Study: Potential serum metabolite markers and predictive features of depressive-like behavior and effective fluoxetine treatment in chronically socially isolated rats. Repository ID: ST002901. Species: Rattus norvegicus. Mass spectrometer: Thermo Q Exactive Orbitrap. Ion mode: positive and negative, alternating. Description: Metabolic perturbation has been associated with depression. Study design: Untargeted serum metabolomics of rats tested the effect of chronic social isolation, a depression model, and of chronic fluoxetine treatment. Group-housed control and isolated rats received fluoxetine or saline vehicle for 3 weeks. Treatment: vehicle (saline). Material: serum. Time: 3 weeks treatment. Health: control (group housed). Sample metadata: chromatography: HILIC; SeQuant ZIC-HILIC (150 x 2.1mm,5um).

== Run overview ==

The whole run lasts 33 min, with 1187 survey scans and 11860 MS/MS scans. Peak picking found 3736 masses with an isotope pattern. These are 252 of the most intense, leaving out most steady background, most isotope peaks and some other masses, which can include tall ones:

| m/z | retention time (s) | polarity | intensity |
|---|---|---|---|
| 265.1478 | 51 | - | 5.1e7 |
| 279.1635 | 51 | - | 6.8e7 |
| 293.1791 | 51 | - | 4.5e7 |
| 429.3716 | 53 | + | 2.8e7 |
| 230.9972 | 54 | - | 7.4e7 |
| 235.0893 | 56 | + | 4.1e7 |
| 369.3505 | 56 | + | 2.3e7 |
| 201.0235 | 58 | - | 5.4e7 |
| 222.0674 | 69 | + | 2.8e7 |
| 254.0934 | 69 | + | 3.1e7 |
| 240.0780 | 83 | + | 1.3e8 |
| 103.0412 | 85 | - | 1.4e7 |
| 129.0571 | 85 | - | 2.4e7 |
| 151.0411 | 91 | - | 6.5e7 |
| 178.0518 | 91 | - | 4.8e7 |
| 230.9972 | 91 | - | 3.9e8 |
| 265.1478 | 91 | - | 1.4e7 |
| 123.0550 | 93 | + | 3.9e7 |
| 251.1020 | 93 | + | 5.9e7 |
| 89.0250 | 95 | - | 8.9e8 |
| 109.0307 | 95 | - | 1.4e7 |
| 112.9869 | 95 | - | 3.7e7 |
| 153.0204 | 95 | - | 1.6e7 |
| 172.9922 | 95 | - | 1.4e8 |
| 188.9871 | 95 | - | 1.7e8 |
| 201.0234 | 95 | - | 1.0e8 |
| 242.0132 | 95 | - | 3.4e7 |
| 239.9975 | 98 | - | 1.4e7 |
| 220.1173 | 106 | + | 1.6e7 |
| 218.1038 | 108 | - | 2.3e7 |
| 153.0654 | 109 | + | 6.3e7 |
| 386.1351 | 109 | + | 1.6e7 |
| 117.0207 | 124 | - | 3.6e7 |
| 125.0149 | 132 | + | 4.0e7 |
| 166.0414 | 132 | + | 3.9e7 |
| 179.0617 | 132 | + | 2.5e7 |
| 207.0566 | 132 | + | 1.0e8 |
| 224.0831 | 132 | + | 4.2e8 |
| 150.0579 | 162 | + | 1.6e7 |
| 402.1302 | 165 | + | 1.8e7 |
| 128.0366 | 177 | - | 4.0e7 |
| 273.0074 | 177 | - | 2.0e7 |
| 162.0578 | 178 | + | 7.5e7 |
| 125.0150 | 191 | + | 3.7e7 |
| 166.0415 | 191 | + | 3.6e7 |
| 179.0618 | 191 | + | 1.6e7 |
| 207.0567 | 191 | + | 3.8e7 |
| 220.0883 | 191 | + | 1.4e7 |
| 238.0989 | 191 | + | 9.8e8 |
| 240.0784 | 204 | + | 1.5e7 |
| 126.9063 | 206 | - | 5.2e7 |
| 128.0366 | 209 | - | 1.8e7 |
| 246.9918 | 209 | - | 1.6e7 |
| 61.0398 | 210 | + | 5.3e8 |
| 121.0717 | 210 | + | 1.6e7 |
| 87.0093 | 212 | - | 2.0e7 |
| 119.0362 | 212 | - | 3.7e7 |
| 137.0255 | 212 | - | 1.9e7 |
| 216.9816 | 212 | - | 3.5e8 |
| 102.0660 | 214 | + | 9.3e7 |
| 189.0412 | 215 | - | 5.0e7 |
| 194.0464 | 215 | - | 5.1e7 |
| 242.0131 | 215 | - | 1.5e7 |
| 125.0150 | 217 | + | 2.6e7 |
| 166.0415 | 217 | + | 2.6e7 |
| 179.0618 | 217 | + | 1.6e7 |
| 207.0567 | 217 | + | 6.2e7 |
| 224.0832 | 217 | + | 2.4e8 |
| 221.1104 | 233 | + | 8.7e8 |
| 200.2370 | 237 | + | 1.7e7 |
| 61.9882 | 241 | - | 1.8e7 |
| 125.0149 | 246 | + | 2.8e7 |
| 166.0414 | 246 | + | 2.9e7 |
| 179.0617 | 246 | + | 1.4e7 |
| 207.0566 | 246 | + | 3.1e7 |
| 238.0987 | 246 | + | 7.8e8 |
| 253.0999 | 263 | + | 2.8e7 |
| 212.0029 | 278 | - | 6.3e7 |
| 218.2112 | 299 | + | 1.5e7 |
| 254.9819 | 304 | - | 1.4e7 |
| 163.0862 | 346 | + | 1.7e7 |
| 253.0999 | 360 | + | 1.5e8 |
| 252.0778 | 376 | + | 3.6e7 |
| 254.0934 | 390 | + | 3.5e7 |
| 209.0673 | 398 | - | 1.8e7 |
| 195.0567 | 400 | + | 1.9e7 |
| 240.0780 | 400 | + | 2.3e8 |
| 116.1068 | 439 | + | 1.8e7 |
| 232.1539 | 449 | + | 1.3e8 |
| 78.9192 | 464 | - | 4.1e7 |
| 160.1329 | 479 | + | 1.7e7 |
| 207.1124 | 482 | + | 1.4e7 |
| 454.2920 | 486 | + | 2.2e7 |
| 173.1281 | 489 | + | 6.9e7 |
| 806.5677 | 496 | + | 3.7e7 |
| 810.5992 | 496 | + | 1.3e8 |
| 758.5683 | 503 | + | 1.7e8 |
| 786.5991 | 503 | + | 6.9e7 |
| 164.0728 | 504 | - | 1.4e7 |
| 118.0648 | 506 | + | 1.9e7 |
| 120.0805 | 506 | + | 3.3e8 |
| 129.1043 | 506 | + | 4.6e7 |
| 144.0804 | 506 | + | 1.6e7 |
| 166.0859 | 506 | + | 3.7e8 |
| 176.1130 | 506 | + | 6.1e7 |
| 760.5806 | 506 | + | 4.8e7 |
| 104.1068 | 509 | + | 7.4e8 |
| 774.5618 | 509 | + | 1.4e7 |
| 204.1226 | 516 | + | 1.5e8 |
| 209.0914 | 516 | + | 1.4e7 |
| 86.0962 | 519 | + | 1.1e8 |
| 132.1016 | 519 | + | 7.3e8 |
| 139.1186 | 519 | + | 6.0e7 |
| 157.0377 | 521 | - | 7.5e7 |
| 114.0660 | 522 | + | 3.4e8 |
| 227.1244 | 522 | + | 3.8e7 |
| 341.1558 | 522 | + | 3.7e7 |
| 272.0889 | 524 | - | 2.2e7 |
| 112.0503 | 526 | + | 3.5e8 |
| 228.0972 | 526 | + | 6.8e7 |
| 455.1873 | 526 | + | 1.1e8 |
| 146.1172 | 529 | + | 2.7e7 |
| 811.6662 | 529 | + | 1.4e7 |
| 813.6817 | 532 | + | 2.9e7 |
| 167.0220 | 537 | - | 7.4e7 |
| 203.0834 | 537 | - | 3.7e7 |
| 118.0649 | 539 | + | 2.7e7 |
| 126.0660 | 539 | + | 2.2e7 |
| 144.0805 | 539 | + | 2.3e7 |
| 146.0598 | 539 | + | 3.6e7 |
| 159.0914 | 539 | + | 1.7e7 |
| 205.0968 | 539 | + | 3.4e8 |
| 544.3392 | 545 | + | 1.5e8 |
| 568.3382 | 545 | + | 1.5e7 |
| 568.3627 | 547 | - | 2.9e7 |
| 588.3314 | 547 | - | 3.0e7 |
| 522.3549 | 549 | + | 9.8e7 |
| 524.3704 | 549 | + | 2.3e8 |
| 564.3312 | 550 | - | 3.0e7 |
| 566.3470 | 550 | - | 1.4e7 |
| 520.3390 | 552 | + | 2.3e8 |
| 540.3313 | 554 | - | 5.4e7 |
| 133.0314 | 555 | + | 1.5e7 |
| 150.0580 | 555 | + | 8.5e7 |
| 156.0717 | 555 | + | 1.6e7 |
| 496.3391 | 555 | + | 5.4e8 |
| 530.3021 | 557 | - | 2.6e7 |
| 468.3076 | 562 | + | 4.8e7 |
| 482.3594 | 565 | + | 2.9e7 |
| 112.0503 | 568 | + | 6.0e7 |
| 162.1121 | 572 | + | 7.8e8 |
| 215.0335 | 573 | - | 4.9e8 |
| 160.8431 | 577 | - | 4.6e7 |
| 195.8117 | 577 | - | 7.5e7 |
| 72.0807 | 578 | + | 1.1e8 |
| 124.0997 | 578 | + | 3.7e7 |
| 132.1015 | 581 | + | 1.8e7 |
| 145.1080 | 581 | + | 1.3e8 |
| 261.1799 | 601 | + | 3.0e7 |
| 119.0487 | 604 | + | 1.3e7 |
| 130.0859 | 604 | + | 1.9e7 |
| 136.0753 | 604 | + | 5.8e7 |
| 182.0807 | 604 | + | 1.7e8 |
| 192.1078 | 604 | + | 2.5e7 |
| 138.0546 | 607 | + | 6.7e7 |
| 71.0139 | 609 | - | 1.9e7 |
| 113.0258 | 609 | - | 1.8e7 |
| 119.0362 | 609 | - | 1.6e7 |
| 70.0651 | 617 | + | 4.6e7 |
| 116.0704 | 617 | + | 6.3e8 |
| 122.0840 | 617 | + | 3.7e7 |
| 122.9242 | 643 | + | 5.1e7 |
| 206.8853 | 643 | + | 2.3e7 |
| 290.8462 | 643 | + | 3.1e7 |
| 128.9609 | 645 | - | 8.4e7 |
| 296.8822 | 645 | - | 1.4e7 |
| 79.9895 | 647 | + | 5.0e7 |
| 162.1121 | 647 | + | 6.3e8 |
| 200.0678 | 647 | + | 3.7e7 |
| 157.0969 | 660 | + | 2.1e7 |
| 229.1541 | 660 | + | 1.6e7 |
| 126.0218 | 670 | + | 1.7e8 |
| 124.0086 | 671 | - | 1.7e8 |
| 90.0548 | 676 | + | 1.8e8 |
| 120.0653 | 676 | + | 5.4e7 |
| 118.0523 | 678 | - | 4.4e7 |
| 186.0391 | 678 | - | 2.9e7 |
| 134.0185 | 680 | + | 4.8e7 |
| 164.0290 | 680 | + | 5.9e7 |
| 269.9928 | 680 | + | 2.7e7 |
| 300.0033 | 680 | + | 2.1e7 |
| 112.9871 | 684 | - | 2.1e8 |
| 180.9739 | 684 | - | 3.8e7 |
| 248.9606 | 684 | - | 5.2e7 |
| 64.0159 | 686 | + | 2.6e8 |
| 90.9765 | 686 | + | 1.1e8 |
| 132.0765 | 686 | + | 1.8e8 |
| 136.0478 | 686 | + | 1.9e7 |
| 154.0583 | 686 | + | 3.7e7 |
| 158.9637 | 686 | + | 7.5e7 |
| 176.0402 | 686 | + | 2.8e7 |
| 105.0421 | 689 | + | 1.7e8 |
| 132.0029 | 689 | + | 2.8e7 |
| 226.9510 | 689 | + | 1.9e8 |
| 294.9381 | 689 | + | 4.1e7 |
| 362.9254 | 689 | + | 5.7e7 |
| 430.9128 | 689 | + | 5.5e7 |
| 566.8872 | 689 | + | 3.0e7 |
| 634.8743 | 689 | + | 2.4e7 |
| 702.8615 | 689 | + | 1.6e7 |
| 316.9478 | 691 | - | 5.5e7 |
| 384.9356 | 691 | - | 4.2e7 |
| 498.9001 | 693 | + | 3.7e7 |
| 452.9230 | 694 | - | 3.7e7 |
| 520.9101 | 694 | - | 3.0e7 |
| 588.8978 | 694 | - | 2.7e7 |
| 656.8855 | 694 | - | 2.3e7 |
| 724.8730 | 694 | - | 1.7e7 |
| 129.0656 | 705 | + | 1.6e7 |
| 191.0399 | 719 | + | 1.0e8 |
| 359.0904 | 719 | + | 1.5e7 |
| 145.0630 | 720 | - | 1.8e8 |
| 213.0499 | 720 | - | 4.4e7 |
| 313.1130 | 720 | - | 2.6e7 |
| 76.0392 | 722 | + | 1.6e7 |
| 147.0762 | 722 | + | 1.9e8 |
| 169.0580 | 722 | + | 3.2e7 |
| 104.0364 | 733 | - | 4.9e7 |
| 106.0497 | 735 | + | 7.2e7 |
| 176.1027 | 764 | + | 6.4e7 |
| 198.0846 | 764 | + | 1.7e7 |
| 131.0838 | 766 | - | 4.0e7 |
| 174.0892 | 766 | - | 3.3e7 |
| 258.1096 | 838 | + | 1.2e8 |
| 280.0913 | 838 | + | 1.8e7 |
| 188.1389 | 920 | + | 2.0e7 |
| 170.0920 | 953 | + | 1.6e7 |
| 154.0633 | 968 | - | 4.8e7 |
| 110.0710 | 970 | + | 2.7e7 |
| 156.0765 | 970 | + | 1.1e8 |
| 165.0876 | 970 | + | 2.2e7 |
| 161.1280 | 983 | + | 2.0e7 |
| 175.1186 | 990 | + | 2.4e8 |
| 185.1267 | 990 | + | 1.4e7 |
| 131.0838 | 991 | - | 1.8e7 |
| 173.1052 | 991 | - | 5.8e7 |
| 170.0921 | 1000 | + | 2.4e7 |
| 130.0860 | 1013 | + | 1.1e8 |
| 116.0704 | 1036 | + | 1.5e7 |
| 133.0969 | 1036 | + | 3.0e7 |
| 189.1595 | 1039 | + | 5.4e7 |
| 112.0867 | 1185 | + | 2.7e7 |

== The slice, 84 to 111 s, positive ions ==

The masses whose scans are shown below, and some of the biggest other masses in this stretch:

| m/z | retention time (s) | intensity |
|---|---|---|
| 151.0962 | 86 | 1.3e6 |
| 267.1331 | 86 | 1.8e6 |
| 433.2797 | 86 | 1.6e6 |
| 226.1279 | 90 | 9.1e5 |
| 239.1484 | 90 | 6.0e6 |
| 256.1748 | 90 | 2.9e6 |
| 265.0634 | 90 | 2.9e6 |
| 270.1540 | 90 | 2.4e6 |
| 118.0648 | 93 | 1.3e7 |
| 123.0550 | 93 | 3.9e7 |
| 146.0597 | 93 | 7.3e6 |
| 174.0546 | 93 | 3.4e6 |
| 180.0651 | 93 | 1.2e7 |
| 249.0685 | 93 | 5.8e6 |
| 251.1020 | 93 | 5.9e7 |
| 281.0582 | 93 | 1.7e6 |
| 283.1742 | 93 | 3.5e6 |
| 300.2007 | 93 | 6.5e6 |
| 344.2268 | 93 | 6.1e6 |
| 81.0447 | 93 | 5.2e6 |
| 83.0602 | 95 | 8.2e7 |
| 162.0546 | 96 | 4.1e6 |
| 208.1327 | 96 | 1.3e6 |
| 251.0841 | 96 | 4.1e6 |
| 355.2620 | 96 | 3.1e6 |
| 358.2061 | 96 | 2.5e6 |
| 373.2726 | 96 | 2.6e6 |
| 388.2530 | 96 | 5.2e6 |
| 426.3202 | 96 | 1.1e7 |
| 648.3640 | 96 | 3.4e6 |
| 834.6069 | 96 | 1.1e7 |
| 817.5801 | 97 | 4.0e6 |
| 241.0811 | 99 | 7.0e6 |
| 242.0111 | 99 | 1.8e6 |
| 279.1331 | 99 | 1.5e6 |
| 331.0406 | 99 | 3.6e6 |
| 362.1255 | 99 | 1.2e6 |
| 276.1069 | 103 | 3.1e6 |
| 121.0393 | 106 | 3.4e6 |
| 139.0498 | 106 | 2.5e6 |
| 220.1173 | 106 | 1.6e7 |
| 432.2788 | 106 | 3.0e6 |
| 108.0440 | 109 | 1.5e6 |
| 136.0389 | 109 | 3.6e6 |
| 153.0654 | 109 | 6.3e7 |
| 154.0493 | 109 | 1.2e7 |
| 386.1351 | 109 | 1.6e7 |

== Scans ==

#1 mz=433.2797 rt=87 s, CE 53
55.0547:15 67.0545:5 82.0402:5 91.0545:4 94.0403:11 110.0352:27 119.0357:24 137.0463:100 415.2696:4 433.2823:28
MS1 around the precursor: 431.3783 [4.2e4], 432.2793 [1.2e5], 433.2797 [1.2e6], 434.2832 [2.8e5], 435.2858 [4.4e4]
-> C23H37N4O4+ fits the precursor's mass; [M+H]+ of C23H36N4O4. Structure not assigned.
Peaks: 55.0547 C4H7+; 67.0545 C5H7+; 82.0402 C3H4N3+; 91.0545 C7H7+; 94.0403 C4H4N3+; 110.0352 C4H4N3O+; 119.0357 C5H3N4+; 137.0463 C5H5N4O+; 433.2823 precursor

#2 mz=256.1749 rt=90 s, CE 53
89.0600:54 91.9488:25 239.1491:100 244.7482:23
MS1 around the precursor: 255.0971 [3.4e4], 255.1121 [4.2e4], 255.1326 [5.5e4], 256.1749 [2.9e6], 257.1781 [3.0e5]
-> Best ion formula, uncertain: C10H26NO6+.
Peaks: 89.0600 C4H9O2+; 239.1491 C10H23O6+ (NH3 lost)

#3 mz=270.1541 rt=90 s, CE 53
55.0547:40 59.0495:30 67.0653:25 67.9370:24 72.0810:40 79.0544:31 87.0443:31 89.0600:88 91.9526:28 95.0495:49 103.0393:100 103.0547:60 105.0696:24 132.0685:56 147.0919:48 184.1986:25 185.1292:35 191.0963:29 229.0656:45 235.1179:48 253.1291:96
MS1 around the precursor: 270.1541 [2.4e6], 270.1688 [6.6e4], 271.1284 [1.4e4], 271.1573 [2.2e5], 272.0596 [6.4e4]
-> Best ion formula, uncertain: C10H24NO7+.
Peaks: 55.0547 C4H7+; 59.0495 C3H7O+; 72.0810 C4H10N+ (C6H14O7 lost); 79.0544 C6H7+; 87.0443 C4H7O2+; 89.0600 C4H9O2+ (C6H15NO5 lost); 95.0495 C6H7O+; 103.0393 C4H7O3+; 103.0547 C8H7+; 105.0696 C8H9+; 235.1179 C10H19O6+ (H2O + NH3 lost); 253.1291 C10H21O7+ (NH3 lost)

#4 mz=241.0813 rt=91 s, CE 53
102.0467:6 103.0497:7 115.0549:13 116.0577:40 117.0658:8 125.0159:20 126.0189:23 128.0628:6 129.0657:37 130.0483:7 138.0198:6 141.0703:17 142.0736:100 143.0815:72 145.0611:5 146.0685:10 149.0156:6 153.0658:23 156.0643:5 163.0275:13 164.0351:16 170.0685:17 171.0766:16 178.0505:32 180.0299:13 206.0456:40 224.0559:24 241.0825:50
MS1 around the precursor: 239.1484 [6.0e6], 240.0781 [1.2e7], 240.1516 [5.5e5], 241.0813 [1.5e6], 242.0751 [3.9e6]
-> Ion formula C12H15ClNO2+; adduct and structure open. What was isolated is the M+1 isotope of that ion.

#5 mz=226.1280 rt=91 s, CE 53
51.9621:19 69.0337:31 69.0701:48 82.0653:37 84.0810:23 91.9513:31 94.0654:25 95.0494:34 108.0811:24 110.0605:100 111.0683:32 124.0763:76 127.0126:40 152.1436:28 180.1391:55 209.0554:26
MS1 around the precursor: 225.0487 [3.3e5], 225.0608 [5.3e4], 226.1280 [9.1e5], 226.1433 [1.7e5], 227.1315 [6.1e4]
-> Best ion formula, uncertain: C8H20NO6+.
Possible structures for C8H19NO6 [M+H]+ (probability): 6-amino-4-(2-hydroxyethyl)hexane-1,2,3,4,5-pentol, NCC(O)C(O)(CCO)C(O)C(O)CO, p=0.13; not listed, p=0.87
Peaks: 69.0337 C4H5O+; 69.0701 C5H9+; 82.0653 C5H8N+; 84.0810 C5H10N+; 94.0654 C6H8N+; 95.0494 C6H7O+; 108.0811 C7H10N+; 110.0605 C6H8NO+; 124.0763 C7H10NO+

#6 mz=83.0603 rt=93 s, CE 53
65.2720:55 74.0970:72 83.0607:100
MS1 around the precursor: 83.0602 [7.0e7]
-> Best ion formula, uncertain: C4H7N2+. A better scan would help confirm this. Some main peaks are unassigned, so the spectrum may be mixed.

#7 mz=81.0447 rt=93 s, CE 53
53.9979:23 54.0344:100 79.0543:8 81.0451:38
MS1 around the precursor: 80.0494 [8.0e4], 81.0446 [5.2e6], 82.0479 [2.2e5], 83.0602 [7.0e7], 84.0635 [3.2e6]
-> Ion C4H5N2+, likely [M+H]+ of C4H4N2; structure open. A better scan would help confirm this.
Possible structures for C4H4N2 [M+H]+ (probability): Pyrimidine, c1cncnc1, p=0.33; Pyrazine, c1cnccn1, p=0.25; Pyridazine, c1ccnnc1, p=0.09; not listed, p=0.33
Peaks: 54.0344 C3H4N+ (HCN lost); 81.0451 precursor

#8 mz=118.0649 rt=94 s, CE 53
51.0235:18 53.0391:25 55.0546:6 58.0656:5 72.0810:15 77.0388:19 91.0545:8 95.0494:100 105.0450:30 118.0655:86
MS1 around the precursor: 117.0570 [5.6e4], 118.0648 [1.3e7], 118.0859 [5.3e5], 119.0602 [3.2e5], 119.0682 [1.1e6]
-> Ion formula C8H8N+; adduct and structure open. Possibly formed in the source.

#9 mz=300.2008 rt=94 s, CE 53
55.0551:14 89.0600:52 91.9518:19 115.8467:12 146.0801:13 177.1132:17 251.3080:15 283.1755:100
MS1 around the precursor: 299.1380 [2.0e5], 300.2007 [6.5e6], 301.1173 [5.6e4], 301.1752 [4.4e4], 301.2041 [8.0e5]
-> Tentatively Hexaethylene glycol, OCCOCCOCCOCCOCCOCCO (C12H26O7, [M+NH4]+).
Possible structures for C12H26O7 [M+NH4]+ (probability): Hexaethylene glycol, OCCOCCOCCOCCOCCOCCO, p=0.51; not listed, p=0.49
Peaks: 55.0551 C4H7+; 89.0600 C4H9O2+; 283.1755 C12H27O7+ (NH3 lost)

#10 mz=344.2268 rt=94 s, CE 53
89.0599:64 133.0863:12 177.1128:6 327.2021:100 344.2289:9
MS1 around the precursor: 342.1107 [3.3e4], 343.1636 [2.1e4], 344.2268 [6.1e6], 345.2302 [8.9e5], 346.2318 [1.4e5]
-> Tentatively heptaethylene glycol, OCCOCCOCCOCCOCCOCCOCCO (C14H30O8, [M+NH4]+).
Possible structures for C14H30O8 [M+NH4]+ (probability): heptaethylene glycol, OCCOCCOCCOCCOCCOCCOCCO, p=0.56; not listed, p=0.44
Peaks: 89.0599 C4H9O2+; 133.0863 C6H13O3+; 177.1128 C8H17O4+; 327.2021 C14H31O8+ (NH3 lost); 344.2289 precursor

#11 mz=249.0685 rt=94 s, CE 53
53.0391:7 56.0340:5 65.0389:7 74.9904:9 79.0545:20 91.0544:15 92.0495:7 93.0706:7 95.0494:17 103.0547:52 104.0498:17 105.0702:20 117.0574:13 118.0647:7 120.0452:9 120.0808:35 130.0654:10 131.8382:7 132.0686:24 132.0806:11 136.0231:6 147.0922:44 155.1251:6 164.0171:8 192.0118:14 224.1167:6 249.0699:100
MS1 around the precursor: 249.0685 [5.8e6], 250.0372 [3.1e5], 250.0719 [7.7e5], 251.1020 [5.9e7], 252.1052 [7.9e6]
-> Ion C12H13N2O2S+, likely [M+H]+ of C12H12N2O2S; structure open.
Peaks: 53.0391 C4H5+ (C8H8N2O2S lost); 65.0389 C5H5+ (C7H8N2O2S lost); 74.9904 C2H3OS+ (C10H10N2O lost); 79.0545 C6H7+ (C6H6N2O2S lost); 91.0544 C7H7+ (C5H6N2O2S lost); 92.0495 C6H6N+ (C6H7NO2S lost); 93.0706 C7H9+ (C5H4N2O2S lost); 95.0494 C6H7O+ (C6H6N2OS lost); 103.0547 C8H7+ (C4H6N2O2S lost); 104.0498 C7H6N+ (C5H7NO2S lost); 105.0702 C8H9+ (C4H4N2O2S lost); 117.0574 C8H7N+•; 118.0647 C8H8N+ (C4H5NO2S lost); 120.0452 C7H6NO+ (C5H7NOS lost); 120.0808 C8H10N+ (C4H3NO2S lost); 130.0654 C9H8N+ (C3H5NO2S lost); 132.0686 C8H8N2+•; 132.0806 C9H10N+ (C3H3NO2S lost); 147.0922 C9H11N2+ (C3H2O2S lost); 164.0171 C8H6NOS+ (C4H7NO lost); 192.0118 C9H6NO2S+ (C3H7N lost); 249.0699 precursor

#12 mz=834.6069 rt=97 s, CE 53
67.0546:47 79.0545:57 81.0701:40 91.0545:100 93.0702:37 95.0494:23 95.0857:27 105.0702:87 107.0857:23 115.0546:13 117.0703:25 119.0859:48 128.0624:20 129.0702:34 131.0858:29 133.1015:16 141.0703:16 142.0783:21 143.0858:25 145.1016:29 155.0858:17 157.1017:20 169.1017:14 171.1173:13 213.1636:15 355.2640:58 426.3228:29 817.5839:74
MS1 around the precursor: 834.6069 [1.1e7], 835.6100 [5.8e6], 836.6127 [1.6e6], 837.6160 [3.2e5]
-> Likely cholic acid, CC(CCC(=O)O)C1CCC2C3C(O)CC4CC(O)CCC4(C)C3CC(O)C12C or a close isomer (C24H40O5, [2M+NH4]+). Another ion of the same compound would help confirm this.
Peaks: 67.0546 C5H7+; 79.0545 C6H7+; 81.0701 C6H9+; 91.0545 C7H7+; 93.0702 C7H9+; 95.0494 C6H7O+; 95.0857 C7H11+; 105.0702 C8H9+; 107.0857 C8H11+; 115.0546 C9H7+; 117.0703 C9H9+; 119.0859 C9H11+; 128.0624 C10H8+•; 129.0702 C10H9+; 131.0858 C10H11+; 133.1015 C10H13+; 141.0703 C11H9+; 142.0783 C11H10+•; 143.0858 C11H11+; 145.1016 C11H13+; 155.0858 C12H11+; 157.1017 C12H13+; 169.1017 C13H13+; 171.1173 C13H15+; 213.1636 C16H21+; 355.2640 C24H35O2+; 426.3228 C24H44NO5+; 817.5839 C48H81O10+ (NH3 lost)

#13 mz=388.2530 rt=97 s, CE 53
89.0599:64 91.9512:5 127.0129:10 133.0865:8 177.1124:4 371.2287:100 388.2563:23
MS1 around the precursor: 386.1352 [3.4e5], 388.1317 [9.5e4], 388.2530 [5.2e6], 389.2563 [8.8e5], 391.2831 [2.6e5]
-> Likely Octaethylene glycol, OCCOCCOCCOCCOCCOCCOCCOCCO (C16H34O9, [M+NH4]+). Class: Organooxygen compounds.
Possible structures for C16H34O9 [M+NH4]+ (probability): Octaethylene glycol, OCCOCCOCCOCCOCCOCCOCCOCCO, p=0.75; not listed, p=0.25
Peaks: 89.0599 C4H9O2+ from *CCOCCO; 133.0865 C6H13O3+ from *CCOCCOCCO; 177.1124 C8H17O4+ from *CCOCCOCCOCCO; 371.2287 C16H35O9+ (NH3 lost); 388.2563 precursor

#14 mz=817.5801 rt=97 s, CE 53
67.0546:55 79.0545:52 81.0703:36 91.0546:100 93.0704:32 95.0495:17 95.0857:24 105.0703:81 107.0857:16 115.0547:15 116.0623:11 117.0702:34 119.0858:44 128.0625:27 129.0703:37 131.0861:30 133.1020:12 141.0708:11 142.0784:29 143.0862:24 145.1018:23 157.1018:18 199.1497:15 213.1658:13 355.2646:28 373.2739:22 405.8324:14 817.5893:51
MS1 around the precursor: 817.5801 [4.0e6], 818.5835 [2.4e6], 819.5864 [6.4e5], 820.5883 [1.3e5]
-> Ion formula C48H81O10+; adduct and structure open.
Possible structures for C24H40O5 [2M+H]+ (probability): cholic acid, CC(CCC(=O)O)C1CCC2C3C(O)CC4CC(O)CCC4(C)C3CC(O)C12C, p=0.17; 1,3,12-Trihydroxycholan-24-oic acid, CC(CCC(=O)O)C1CCC2C3CCC4CC(O)CC(O)C4(C)C3CC(O)C12C, p=0.11; 6a,12a-Dihydroxylithocholic acid, CC(CCC(=O)O)C1CCC2C3CC(O)C4CC(O)CCC4(C)C3CC(O)C12C, p=0.08; Cygnocholic acid, CC(CCC(=O)O)C1CC(O)C2C3C(O)CC4CC(O)CCC4(C)C3CCC12C, p=0.07; 1beta,3alpha,7alpha-Trihydroxy-5beta-cholan-24-oic Acid, CC(CCC(=O)O)C1CCC2C3C(O)CC4CC(O)CC(O)C4(C)C3CCC12C, p=0.07; not listed, p=0.50
Peaks: 67.0546 C5H7+; 79.0545 C6H7+; 81.0703 C6H9+; 91.0546 C7H7+; 93.0704 C7H9+; 95.0495 C6H7O+; 95.0857 C7H11+; 105.0703 C8H9+; 107.0857 C8H11+; 115.0547 C9H7+; 116.0623 C9H8+•; 117.0702 C9H9+; 119.0858 C9H11+; 128.0625 C10H8+•; 129.0703 C10H9+; 131.0861 C10H11+; 133.1020 C10H13+; 141.0708 C11H9+; 142.0784 C11H10+•; 143.0862 C11H11+; 145.1018 C11H13+; 157.1018 C12H13+; 199.1497 C15H19+; 355.2646 C24H35O2+; 373.2739 C24H37O3+; 817.5893 precursor

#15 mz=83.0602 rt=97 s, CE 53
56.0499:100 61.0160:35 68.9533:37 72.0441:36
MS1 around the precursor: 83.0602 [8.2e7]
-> Ion C4H7N2+, likely [M+H]+ of C4H6N2; structure open. Some main peaks are unassigned, so the spectrum may be mixed.

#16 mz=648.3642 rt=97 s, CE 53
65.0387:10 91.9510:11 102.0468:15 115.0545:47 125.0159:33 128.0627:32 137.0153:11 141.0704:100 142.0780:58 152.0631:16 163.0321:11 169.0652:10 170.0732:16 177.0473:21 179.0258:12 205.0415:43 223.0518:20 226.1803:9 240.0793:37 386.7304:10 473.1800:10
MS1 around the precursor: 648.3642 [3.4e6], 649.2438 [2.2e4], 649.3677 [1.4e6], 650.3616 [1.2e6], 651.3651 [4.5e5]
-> No confident match or formula.

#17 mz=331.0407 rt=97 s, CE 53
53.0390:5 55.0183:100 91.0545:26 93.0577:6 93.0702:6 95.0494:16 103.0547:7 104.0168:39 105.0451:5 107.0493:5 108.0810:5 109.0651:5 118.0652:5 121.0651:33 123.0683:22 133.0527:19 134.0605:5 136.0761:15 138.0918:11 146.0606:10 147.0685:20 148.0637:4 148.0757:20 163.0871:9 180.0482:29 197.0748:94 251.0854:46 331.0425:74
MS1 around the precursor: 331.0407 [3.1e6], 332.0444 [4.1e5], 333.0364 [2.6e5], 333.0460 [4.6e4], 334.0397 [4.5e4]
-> Ion C12H15N2O5S2+, likely [M+H]+ of C12H14N2O5S2; structure open.
Possible structures for C12H14N2O5S2 [M+H]+ (probability): Cc1ccc(OS(=O)(=O)O)c(C)c1NC1=NC(=O)CCS1 (in silico), p=0.09; Cc1cc(OS(=O)(=O)O)cc(C)c1NC1=NC(=O)CCS1 (in silico), p=0.06; not listed, p=0.85
Peaks: 53.0390 C4H5+; 55.0183 C3H3O+; 91.0545 C7H7+; 93.0702 C7H9+; 95.0494 C6H7O+; 103.0547 C8H7+; 104.0168 C3H6NOS+; 105.0451 C6H5N2+; 107.0493 C7H7O+; 108.0810 C7H10N+; 109.0651 C7H9O+; 118.0652 C8H8N+; 121.0651 C8H9O+; 123.0683 C7H9NO+•; 133.0527 C8H7NO+•; 134.0605 C8H8NO+ (C4H7NO4S2 lost); 136.0761 C8H10NO+ (C4H5NO4S2 lost); 138.0918 C8H12NO+ (C4H3NO4S2 lost); 146.0606 C9H8NO+ (C3H7NO4S2 lost); 147.0685 C9H9NO+•; 148.0757 C9H10NO+ (C3H5NO4S2 lost); 163.0871 C9H11N2O+ (C3H4O4S2 lost); 180.0482 C9H10NOS+ (C3H5NO4S lost); 197.0748 C9H13N2OS+ (C3H2O4S lost); 251.0854 C12H15N2O2S+ (SO3 lost); 331.0425 precursor

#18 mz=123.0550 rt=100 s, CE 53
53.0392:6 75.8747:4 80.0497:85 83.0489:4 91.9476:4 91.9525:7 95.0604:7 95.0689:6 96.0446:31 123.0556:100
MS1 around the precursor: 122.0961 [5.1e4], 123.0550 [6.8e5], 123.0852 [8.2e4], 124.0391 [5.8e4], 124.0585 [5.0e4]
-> Ion formula C6H7N2O+; adduct and structure open. Class: Pyridines and derivatives.
Peaks: 53.0392 C4H5+ (C2H2N2O lost); 80.0497 C5H6N+ (HNCO lost); 83.0489 C5H7O+ (CN2 lost); 95.0604 C5H7N2+ (CO lost); 96.0446 C5H6NO+ (HCN lost); 123.0556 precursor

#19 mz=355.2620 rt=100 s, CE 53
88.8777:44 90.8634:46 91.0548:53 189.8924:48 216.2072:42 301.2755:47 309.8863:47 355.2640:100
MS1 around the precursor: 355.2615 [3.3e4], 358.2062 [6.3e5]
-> Ion formula C24H35O2+; adduct and structure open. A better scan would help confirm this. Some main peaks are unassigned, so the spectrum may be mixed.

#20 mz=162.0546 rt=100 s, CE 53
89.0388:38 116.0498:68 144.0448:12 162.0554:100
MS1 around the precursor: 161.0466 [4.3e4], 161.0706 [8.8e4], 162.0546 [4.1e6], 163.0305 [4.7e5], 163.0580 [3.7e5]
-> Tentatively 2,4-Quinolinediol, Oc1cc(O)c2ccccc2n1 (C9H7NO2, [M+H]+).
Possible structures for C9H7NO2 [M+H]+ (probability): 2,4-Quinolinediol, Oc1cc(O)c2ccccc2n1, p=0.62; 2,8-Quinolinediol, O=c1ccc2cccc(O)c2[nH]1, p=0.04; not listed, p=0.34
Peaks: 89.0388 C7H5+ (C2H3NO2 lost); 116.0498 C8H6N+ (CH2O2 lost); 144.0448 C9H6NO+ (H2O lost); 162.0554 precursor

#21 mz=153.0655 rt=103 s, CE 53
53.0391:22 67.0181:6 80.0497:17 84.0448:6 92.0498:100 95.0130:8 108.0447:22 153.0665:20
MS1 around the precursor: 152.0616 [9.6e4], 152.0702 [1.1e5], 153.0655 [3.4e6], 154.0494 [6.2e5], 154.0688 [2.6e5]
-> Level 2: C7H8N2O2 | [M+H]+ | Cn1ccc(=O)c(C(=N)O)c1 Regioisomers cannot be ruled out by MS2.
Peaks: 53.0391 C4H5+ (C3H4N2O2 lost); 67.0181 C4H3O+ (C3H6N2O lost); 80.0497 C5H6N+ (C2H3NO2 lost); 84.0448 C4H6NO+ (C3H3NO lost); 92.0498 C6H6N+ (CH3NO2 lost); 95.0130 C5H3O2+ (C2H6N2 lost); 108.0447 C6H6NO+ (CH3NO lost); 153.0665 precursor

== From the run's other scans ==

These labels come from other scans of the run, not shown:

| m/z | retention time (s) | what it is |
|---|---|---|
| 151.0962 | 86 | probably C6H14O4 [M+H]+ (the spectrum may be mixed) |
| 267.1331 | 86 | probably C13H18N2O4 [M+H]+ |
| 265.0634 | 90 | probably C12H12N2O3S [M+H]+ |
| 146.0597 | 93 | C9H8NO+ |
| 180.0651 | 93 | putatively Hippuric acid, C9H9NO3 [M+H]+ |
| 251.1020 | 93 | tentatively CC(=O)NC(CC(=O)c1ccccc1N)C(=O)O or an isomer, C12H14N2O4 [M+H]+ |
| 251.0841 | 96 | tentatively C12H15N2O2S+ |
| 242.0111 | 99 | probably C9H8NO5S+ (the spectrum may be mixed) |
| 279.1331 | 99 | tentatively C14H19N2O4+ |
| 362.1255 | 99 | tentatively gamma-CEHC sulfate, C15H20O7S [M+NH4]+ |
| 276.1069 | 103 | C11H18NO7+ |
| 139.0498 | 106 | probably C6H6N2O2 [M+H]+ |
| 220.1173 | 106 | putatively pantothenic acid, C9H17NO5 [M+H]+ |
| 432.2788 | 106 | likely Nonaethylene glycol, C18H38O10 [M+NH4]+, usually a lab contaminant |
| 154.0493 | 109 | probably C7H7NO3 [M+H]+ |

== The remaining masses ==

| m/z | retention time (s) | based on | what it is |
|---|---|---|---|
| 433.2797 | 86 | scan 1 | probably C23H36N4O4 [M+H]+ |
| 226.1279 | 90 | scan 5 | tentatively C8H20NO6+ |
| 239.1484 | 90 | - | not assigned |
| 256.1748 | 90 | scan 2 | tentatively C10H26NO6+, in a PEG-type series, so probably a contaminant |
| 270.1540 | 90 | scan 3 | tentatively C10H24NO7+ |
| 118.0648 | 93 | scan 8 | probably C8H8N+ |
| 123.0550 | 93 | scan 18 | C6H7N2O+ |
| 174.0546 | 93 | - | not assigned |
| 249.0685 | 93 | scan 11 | probably C12H12N2O2S [M+H]+ |
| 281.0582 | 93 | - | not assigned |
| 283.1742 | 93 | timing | probably [M+H]+ of the molecule that gives 300.2007 (tentatively Hexaethylene glycol), usually a lab contaminant |
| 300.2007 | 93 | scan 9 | tentatively Hexaethylene glycol, C12H26O7 [M+NH4]+, usually a lab contaminant |
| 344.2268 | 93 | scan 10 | tentatively heptaethylene glycol, C14H30O8 [M+NH4]+, usually a lab contaminant |
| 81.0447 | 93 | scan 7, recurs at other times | probably C4H4N2 [M+H]+ (perhaps background, or a peak's tail) |
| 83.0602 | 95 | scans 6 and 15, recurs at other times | probably C4H6N2 [M+H]+ (the spectrum may be mixed) (perhaps background, or a peak's tail) |
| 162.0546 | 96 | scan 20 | tentatively 2,4-Quinolinediol, C9H7NO2 [M+H]+ |
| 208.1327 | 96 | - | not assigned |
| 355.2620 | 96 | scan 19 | probably C24H35O2+ (the spectrum may be mixed) |
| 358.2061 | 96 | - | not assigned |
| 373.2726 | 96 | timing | probably [M+H-2H2O]+ of the molecule that gives 834.6069 (likely cholic acid or an isomer) |
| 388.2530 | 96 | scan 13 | likely Octaethylene glycol, C16H34O9 [M+NH4]+, usually a lab contaminant |
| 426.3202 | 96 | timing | probably [M+NH4]+ of the molecule that gives 834.6069 (likely cholic acid or an isomer) |
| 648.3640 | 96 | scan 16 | not assigned |
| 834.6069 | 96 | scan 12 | likely cholic acid or an isomer, C24H40O5 [2M+NH4]+ |
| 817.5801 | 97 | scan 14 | C48H81O10+ |
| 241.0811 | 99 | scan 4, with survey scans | probably an isotope peak of 240.0779 |
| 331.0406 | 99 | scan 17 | probably C12H14N2O5S2 [M+H]+ |
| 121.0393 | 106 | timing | probably [M+H-H2O]+ of the molecule that gives 139.0498 (C6H6N2O2) |
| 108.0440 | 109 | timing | probably an in-source fragment of the molecule that gives 153.0654 (putatively Cn1ccc(=O)c(C(=N)O)c1) |
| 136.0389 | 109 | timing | probably [M+H-H2O]+ of the molecule that gives 154.0493 (C7H7NO3) |
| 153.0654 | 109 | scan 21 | putatively Cn1ccc(=O)c(C(=N)O)c1, C7H8N2O2 [M+H]+ |
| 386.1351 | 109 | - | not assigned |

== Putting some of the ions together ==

- At 93 s, 2 masses probably come from one molecule, tentatively Hexaethylene glycol (C12H26O7), usually a lab contaminant: 300.2007 [M+NH4]+ and 283.1742 [M+H]+.
- At 96 s, 3 masses probably come from one molecule, likely cholic acid or an isomer (C24H40O5): 834.6069 [2M+NH4]+, 426.3202 [M+NH4]+ and 373.2726 [M+H-2H2O]+.
- At 106 s, 2 masses probably come from one molecule, C6H6N2O2: 139.0498 [M+H]+ and 121.0393 [M+H-H2O]+.
- At 109 s, 2 masses probably come from one molecule, putatively Cn1ccc(=O)c(C(=N)O)c1 (C7H8N2O2): 153.0654 [M+H]+ and 108.0440 fragment.
- At 109 s, 2 masses probably come from one molecule, C7H7NO3: 154.0493 [M+H]+ and 136.0389 [M+H-H2O]+.